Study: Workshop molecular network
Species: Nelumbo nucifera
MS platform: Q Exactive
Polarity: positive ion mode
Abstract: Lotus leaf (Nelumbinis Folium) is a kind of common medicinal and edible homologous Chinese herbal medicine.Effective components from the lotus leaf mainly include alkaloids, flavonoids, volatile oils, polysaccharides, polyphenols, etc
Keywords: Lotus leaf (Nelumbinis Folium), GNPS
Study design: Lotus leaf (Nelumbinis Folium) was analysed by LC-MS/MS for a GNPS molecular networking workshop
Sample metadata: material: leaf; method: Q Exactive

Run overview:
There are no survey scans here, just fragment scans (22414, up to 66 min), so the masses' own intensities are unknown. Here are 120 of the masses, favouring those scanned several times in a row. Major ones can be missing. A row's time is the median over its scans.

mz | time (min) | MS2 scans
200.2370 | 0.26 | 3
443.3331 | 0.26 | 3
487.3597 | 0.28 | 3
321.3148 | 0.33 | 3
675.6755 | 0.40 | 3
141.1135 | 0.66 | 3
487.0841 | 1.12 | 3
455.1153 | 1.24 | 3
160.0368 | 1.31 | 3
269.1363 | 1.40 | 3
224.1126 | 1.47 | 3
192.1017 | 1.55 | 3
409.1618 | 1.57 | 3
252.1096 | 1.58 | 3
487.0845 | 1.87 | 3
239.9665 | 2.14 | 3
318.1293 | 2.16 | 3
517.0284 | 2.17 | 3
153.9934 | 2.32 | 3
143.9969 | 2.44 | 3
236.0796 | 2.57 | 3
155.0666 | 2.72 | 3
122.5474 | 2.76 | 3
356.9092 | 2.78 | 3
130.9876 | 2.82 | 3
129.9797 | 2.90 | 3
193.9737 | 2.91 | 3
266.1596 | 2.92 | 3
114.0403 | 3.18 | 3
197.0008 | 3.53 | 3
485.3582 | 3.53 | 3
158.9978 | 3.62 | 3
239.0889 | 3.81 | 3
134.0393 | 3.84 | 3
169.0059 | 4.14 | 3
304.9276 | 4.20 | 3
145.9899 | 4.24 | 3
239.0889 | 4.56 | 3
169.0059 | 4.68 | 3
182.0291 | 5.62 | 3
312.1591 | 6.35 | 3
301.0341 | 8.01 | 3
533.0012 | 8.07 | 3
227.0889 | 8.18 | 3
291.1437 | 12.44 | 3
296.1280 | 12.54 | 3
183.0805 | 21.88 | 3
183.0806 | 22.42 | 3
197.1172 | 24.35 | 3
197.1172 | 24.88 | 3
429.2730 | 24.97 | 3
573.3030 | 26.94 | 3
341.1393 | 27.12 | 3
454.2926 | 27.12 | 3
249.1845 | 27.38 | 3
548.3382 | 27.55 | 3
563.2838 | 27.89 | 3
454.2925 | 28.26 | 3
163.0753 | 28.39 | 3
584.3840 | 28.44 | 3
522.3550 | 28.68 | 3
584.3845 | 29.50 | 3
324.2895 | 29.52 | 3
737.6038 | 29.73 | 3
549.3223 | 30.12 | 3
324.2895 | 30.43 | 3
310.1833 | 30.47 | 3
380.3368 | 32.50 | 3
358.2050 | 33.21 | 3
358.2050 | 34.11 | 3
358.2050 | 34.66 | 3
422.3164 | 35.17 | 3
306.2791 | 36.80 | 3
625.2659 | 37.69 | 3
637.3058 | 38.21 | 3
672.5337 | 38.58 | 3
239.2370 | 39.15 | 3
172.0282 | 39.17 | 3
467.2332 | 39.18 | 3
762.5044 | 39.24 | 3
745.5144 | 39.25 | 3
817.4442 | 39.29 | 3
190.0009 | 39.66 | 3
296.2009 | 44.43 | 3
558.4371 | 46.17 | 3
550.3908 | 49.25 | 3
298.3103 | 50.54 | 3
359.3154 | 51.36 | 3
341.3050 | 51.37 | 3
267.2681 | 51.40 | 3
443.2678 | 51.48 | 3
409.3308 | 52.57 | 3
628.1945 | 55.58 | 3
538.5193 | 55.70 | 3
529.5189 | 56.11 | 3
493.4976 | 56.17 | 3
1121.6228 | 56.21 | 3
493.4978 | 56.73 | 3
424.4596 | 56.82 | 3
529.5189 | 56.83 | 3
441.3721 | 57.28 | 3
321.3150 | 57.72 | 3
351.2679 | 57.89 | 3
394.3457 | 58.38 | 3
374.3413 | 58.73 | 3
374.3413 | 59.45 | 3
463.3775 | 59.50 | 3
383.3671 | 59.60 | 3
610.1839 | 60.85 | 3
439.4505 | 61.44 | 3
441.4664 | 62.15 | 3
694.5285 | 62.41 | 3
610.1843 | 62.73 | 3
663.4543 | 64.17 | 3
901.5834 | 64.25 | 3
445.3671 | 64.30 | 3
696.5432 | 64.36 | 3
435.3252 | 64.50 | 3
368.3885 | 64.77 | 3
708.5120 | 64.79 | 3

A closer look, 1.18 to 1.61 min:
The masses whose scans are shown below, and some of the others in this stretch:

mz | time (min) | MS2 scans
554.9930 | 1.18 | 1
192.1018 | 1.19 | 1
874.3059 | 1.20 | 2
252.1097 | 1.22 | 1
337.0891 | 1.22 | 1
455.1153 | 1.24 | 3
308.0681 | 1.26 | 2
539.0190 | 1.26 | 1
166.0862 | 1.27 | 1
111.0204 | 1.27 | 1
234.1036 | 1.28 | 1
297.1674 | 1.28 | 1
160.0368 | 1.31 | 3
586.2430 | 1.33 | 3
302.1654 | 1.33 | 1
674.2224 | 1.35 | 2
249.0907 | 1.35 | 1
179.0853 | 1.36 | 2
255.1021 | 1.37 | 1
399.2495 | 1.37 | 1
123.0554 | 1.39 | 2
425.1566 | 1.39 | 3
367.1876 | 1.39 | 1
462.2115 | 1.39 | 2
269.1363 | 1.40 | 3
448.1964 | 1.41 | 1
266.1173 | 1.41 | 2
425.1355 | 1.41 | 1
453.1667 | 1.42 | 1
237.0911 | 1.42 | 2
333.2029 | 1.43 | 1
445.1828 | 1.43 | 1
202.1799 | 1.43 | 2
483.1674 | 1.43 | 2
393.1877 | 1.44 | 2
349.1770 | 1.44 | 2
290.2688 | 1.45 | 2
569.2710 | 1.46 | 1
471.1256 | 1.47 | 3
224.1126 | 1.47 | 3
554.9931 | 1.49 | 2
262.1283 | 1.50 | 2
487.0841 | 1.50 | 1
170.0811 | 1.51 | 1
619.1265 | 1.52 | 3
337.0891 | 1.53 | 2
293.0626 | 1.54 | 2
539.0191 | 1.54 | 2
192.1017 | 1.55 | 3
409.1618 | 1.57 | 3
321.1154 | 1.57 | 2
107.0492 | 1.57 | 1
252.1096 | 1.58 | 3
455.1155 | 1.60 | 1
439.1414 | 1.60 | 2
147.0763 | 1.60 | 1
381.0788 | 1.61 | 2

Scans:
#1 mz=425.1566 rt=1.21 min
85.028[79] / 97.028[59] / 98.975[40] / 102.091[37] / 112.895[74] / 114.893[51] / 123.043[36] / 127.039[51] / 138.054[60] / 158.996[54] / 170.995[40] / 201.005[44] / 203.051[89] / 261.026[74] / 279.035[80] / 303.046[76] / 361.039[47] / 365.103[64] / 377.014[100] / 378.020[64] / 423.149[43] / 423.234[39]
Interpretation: Low-mass fragments fit 127.039 C6H7O3+, 102.091 C5H12NO+, 97.028 C5H5O2+, 85.028 C4H5O2+.

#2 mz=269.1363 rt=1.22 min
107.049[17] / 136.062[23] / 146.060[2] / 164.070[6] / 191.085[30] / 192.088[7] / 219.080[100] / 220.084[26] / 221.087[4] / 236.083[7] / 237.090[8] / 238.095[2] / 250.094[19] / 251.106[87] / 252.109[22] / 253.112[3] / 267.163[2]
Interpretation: Ion formula C17H18NO2+; adduct and structure open. What was isolated is the M+1 isotope of that ion. Estimated probability 0.97.

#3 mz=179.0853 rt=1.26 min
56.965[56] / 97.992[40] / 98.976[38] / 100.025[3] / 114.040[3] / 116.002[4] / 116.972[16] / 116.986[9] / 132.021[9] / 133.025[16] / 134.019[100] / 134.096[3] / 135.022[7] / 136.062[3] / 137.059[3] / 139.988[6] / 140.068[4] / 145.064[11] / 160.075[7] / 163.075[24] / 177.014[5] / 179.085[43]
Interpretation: Ion formula probably C14H11+. Possibly formed in the source. Some main peaks are unassigned, so the spectrum may be mixed.

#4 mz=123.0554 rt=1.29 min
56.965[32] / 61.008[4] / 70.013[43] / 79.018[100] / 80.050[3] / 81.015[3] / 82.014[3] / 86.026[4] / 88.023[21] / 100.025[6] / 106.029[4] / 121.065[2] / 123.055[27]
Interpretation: C6H7N2O+; most likely C6H6N2O as [M+H]+. No structure assigned. Estimated probability 0.94. Likely class: Pyridines and derivatives.
Possible structures for C6H6N2O [M+H]+ (probability): 41% Nicotinamide, NC(=O)c1cccnc1 | 59% not listed
Peak assignments: m/z 123.055 C6H7N2O+ precursor | m/z 79.018 C5H3O+ (CH4N2 lost)

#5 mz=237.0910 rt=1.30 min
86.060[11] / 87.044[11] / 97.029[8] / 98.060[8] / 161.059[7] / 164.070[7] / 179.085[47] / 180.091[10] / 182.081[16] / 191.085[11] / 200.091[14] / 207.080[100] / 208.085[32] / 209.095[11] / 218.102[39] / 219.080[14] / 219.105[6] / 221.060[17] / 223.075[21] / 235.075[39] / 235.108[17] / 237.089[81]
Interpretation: Mass differences fit H2O to 219.080, CH2O to 207.080, CH2O2 to 191.085. Low-mass fragments fit 98.060 C5H8NO+, 87.044 C4H7O2+, 86.060 C4H8NO+.

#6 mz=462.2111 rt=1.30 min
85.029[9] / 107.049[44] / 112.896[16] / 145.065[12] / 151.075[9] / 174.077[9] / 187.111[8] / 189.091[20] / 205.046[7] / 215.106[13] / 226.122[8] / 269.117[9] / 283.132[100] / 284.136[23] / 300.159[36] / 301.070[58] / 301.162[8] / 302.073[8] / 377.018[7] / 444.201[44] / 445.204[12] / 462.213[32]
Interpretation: Ion formula C24H32NO8+; adduct and structure open.

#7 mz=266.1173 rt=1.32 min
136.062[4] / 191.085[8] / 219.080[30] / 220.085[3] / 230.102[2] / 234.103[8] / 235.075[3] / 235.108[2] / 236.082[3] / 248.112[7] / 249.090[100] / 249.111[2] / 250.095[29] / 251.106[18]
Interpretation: Ion formula C17H16NO2+; adduct and structure open. Estimated probability 1.00. Likely class: Aporphines.
Peak assignments: m/z 249.090 C17H13O2+ (NH3 lost) | m/z 219.080 C16H11O+ (CH5NO lost) | m/z 191.085 C15H11+ (C2H5NO2 lost)

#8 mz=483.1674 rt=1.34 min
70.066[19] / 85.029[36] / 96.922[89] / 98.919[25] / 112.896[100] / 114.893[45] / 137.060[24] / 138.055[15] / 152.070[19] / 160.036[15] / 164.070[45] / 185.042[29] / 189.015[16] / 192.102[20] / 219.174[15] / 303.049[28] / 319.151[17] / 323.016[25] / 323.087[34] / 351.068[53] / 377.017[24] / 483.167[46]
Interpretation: Low-mass fragments fit 85.029 C4H5O2+, 70.066 C4H8N+.

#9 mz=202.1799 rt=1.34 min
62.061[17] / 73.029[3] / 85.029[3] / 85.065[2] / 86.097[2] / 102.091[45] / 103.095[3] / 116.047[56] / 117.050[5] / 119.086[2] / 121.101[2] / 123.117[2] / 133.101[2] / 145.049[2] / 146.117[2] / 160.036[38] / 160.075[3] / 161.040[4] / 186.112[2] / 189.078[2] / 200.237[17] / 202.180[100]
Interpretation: Ion formula probably C11H24NO2+.

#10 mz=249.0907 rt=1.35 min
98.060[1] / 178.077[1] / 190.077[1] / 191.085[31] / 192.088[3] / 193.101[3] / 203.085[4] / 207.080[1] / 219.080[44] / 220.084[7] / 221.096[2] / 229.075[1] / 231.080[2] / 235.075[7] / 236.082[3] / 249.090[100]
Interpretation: Ion formula probably C17H13O2+. Estimated probability 0.67.
Peak assignments: m/z 249.090 C17H13O2+ precursor | m/z 235.075 C16H11O2+ (CH2 lost) | m/z 221.096 C16H13O+ (CO lost) | m/z 219.080 C16H11O+ (CH2O lost) | m/z 203.085 C16H11+ (CH2O2 lost) | m/z 193.101 C15H13+ (C2O2 lost) | m/z 191.085 C15H11+ (C2H2O2 lost)

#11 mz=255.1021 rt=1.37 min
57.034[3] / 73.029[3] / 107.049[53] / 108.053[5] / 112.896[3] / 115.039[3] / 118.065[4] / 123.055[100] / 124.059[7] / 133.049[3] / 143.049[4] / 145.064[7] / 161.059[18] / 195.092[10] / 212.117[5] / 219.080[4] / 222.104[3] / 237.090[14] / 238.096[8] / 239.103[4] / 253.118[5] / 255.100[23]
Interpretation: Ion formula probably C16H15O3+. Another ion of the same compound would help confirm this.

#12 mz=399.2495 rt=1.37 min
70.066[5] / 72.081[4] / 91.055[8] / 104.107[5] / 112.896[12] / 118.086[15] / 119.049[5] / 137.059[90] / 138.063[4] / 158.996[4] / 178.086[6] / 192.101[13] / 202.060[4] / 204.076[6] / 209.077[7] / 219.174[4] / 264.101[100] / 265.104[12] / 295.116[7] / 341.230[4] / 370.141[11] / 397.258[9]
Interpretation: Low-mass fragments fit 118.086 C5H12NO2+, 91.055 C7H7+.

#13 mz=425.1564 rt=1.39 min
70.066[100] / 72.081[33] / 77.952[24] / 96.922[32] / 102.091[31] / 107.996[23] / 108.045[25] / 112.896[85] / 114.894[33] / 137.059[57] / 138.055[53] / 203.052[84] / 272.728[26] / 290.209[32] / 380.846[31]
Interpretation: Low-mass fragments fit 138.055 C7H8NO2+, 102.091 C5H12NO+, 70.066 C4H8N+.

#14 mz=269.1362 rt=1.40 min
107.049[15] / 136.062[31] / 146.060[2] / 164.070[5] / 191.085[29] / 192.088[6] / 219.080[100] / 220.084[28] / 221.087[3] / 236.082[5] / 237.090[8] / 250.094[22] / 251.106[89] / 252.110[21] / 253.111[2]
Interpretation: Likely calcium adduct ion: CaC12H25N2S+. Estimated probability 0.59.

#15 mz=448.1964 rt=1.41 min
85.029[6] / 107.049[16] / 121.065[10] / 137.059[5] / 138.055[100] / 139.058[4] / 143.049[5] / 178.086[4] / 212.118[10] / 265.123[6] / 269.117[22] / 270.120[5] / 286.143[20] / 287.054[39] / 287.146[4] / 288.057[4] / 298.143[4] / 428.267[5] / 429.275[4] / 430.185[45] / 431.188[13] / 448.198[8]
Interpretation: C23H30NO8+; most likely C23H29NO8 as [M+H]+. No structure assigned. Estimated probability 0.70.
Peak assignments: m/z 448.198 C23H30NO8+ precursor | m/z 287.054 C15H11O6+ (C8H19NO2 lost) | m/z 286.143 C17H20NO3+ (C6H10O5 lost) | m/z 269.117 C17H17O3+ (C6H13NO5 lost) | m/z 265.123 C18H17O2+ (C5H13NO6 lost) | m/z 143.049 C10H7O+ | m/z 138.055 C7H8NO2+ | m/z 137.059 C8H9O2+ | m/z 121.065 C8H9O+ | m/z 107.049 C7H7O+ | m/z 85.029 C4H5O2+

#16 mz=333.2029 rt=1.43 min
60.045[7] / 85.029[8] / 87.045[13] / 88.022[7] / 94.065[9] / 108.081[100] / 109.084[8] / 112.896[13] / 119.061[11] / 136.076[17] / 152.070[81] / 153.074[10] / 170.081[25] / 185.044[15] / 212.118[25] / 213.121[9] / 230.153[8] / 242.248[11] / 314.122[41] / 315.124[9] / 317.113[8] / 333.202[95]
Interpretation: Low-mass fragments fit 119.061 C7H7N2+, 108.081 C7H10N+, 94.065 C6H8N+, 87.045 C4H7O2+, 85.029 C4H5O2+, 60.045 C2H6NO+.

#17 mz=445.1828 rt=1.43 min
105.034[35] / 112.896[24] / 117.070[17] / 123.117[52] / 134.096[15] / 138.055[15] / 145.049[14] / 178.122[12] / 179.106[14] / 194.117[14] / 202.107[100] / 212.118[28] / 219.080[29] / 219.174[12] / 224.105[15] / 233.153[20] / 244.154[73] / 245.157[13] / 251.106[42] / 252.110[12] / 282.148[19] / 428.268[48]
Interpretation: Low-mass fragments fit 138.055 C7H8NO2+, 134.096 C9H12N+, 123.117 C9H15+, 117.070 C9H9+.

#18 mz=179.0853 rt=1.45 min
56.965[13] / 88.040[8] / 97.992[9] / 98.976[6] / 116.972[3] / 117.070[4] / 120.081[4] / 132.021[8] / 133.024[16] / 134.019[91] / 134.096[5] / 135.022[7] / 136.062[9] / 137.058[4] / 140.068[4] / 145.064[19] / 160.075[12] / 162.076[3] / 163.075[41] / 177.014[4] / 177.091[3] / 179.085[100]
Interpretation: Likely calcium adduct ion: CaC8H15N2+. Estimated probability 0.51.

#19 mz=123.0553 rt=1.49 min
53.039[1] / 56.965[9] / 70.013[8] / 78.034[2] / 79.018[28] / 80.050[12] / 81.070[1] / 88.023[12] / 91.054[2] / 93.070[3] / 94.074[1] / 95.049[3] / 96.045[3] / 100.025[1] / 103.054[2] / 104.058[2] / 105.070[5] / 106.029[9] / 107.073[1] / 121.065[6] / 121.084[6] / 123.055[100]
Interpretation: Best structure, with high confidence: Nicotinamide, NC(=O)c1cccnc1 (C6H6N2O, [M+H]+). Estimated probability 0.90. Likely class: Pyridines and derivatives.
Possible structures for C6H6N2O [M+H]+ (probability): 90% Nicotinamide, NC(=O)c1cccnc1 | 10% not listed
Peak assignments: m/z 123.055 C6H7N2O+ precursor | m/z 106.029 C6H4NO+ (NH3 lost) | m/z 96.045 C5H6NO+ (HCN lost) | m/z 80.050 C5H6N+ (HNCO lost) | m/z 79.018 C5H3O+ (CH4N2 lost) | m/z 78.034 C5H4N+ (CH3NO lost) | m/z 53.039 C4H5+ (C2H2N2O lost)

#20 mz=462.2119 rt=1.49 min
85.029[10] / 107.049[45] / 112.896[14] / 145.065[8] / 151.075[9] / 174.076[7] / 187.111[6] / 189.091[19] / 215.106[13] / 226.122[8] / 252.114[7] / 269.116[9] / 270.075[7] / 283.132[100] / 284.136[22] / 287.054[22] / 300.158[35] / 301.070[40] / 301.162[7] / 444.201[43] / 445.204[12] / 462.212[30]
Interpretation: Ion formula C24H32NO8+; adduct and structure open.

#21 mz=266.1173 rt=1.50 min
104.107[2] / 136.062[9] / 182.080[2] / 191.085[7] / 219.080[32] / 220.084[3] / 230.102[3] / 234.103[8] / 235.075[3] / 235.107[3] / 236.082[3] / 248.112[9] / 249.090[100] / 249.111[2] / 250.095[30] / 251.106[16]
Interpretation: Ion formula C17H16NO2+; adduct and structure open. Estimated probability 1.00. Likely class: Aporphines.
Peak assignments: m/z 249.090 C17H13O2+ (NH3 lost) | m/z 219.080 C16H11O+ (CH5NO lost) | m/z 191.085 C15H11+ (C2H5NO2 lost)

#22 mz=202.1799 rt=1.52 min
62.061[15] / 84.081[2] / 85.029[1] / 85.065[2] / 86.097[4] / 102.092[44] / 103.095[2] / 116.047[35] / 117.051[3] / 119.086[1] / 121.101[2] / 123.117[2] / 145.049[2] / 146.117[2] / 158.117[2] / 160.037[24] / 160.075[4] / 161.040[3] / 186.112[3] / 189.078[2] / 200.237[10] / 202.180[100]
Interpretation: Likely 4-Hydroxy-1-(2-hydroxyethyl)-2,2,6,6-tetramethylpiperidine, CC1(C)CC(O)CC(C)(C)N1CCO or a close isomer (C11H23NO2, [M+H]+).

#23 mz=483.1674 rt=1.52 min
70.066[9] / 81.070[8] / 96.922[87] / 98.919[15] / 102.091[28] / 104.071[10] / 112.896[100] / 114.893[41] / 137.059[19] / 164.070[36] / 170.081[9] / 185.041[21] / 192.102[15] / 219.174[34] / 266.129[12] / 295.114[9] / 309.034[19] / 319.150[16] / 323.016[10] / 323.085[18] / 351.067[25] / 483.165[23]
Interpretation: Low-mass fragments fit 170.081 C8H12NO3+, 104.071 C4H10NO2+, 102.091 C5H12NO+, 81.070 C6H9+, 70.066 C4H8N+.

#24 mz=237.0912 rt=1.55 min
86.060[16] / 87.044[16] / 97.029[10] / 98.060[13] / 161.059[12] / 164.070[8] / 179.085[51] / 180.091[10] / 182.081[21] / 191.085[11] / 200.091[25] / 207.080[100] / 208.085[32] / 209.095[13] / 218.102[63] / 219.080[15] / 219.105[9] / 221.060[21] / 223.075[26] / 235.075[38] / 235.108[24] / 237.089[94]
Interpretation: Mass differences fit CH2O to 207.080, CH2O2 to 191.085. Low-mass fragments fit 98.060 C5H8NO+, 87.044 C4H7O2+, 86.060 C4H8NO+.

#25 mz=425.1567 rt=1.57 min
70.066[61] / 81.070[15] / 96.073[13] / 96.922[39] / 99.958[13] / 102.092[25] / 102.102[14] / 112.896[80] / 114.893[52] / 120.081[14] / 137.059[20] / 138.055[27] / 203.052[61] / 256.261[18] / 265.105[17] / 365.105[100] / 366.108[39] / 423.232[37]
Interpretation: Low-mass fragments fit 138.055 C7H8NO2+, 120.081 C8H10N+, 102.092 C5H12NO+, 81.070 C6H9+, 70.066 C4H8N+.

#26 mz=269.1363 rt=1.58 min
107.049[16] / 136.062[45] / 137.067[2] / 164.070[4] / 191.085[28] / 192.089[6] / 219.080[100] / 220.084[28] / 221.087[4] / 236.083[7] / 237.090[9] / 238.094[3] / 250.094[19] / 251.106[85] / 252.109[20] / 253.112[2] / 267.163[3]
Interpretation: Likely calcium adduct ion: CaC12H25N2S+. Estimated probability 0.59.

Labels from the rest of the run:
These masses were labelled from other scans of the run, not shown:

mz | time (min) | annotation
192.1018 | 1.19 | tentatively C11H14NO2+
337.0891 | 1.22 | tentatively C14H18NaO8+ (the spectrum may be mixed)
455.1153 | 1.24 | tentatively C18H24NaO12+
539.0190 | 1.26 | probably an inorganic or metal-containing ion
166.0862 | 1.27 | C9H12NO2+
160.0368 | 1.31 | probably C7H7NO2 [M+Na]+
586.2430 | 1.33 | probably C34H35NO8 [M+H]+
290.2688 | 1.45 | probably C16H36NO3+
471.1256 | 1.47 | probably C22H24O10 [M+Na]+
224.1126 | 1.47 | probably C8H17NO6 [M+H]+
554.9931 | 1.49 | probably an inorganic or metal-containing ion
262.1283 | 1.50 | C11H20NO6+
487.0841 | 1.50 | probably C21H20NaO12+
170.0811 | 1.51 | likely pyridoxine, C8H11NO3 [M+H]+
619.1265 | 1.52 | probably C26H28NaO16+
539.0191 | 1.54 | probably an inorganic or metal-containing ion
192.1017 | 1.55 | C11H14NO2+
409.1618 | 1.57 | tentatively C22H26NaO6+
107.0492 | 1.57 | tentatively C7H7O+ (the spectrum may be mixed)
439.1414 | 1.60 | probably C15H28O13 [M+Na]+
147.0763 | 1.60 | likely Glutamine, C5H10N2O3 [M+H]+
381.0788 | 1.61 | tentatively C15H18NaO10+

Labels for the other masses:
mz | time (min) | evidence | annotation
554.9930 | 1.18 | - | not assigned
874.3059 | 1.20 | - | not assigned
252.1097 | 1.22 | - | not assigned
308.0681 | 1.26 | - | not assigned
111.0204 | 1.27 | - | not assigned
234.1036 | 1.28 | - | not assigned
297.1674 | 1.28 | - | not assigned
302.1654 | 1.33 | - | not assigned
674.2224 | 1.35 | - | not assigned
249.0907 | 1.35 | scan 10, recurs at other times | tentatively C17H13O2+ (perhaps background, or a peak's tail)
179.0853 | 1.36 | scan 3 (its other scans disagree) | tentatively C14H11+ (the spectrum may be mixed)
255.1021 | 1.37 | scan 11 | tentatively C16H15O3+
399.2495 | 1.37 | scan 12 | not assigned
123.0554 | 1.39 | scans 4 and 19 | Nicotinamide, C6H6N2O [M+H]+
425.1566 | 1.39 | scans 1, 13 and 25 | not assigned
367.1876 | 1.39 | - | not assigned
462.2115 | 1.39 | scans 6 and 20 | probably C24H32NO8+
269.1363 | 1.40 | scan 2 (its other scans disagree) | perhaps an isotope peak of C17H18NO2+
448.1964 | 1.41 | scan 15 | probably C23H29NO8 [M+H]+
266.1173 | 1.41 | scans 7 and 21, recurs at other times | C17H16NO2+ (perhaps background, or a peak's tail)
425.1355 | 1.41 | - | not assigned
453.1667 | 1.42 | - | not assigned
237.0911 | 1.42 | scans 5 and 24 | not assigned
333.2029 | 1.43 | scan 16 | not assigned
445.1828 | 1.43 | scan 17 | not assigned
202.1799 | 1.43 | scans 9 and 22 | likely 4-Hydroxy-1-(2-hydroxyethyl)-2,2,6,6-tetramethylpiperidine or an isomer, C11H23NO2 [M+H]+, usually a lab contaminant
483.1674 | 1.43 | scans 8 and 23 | not assigned
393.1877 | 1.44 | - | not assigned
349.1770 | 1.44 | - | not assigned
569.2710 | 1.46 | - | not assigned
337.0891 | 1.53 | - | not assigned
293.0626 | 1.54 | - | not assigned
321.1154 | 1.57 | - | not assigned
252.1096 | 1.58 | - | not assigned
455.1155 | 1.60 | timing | probably [M+K]+ of the molecule that gives 439.1414 (C15H28O13)

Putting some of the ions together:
- At 1.60 min, 2 masses probably come from one molecule, C15H28O13: 439.1414 [M+Na]+ and 455.1155 [M+K]+.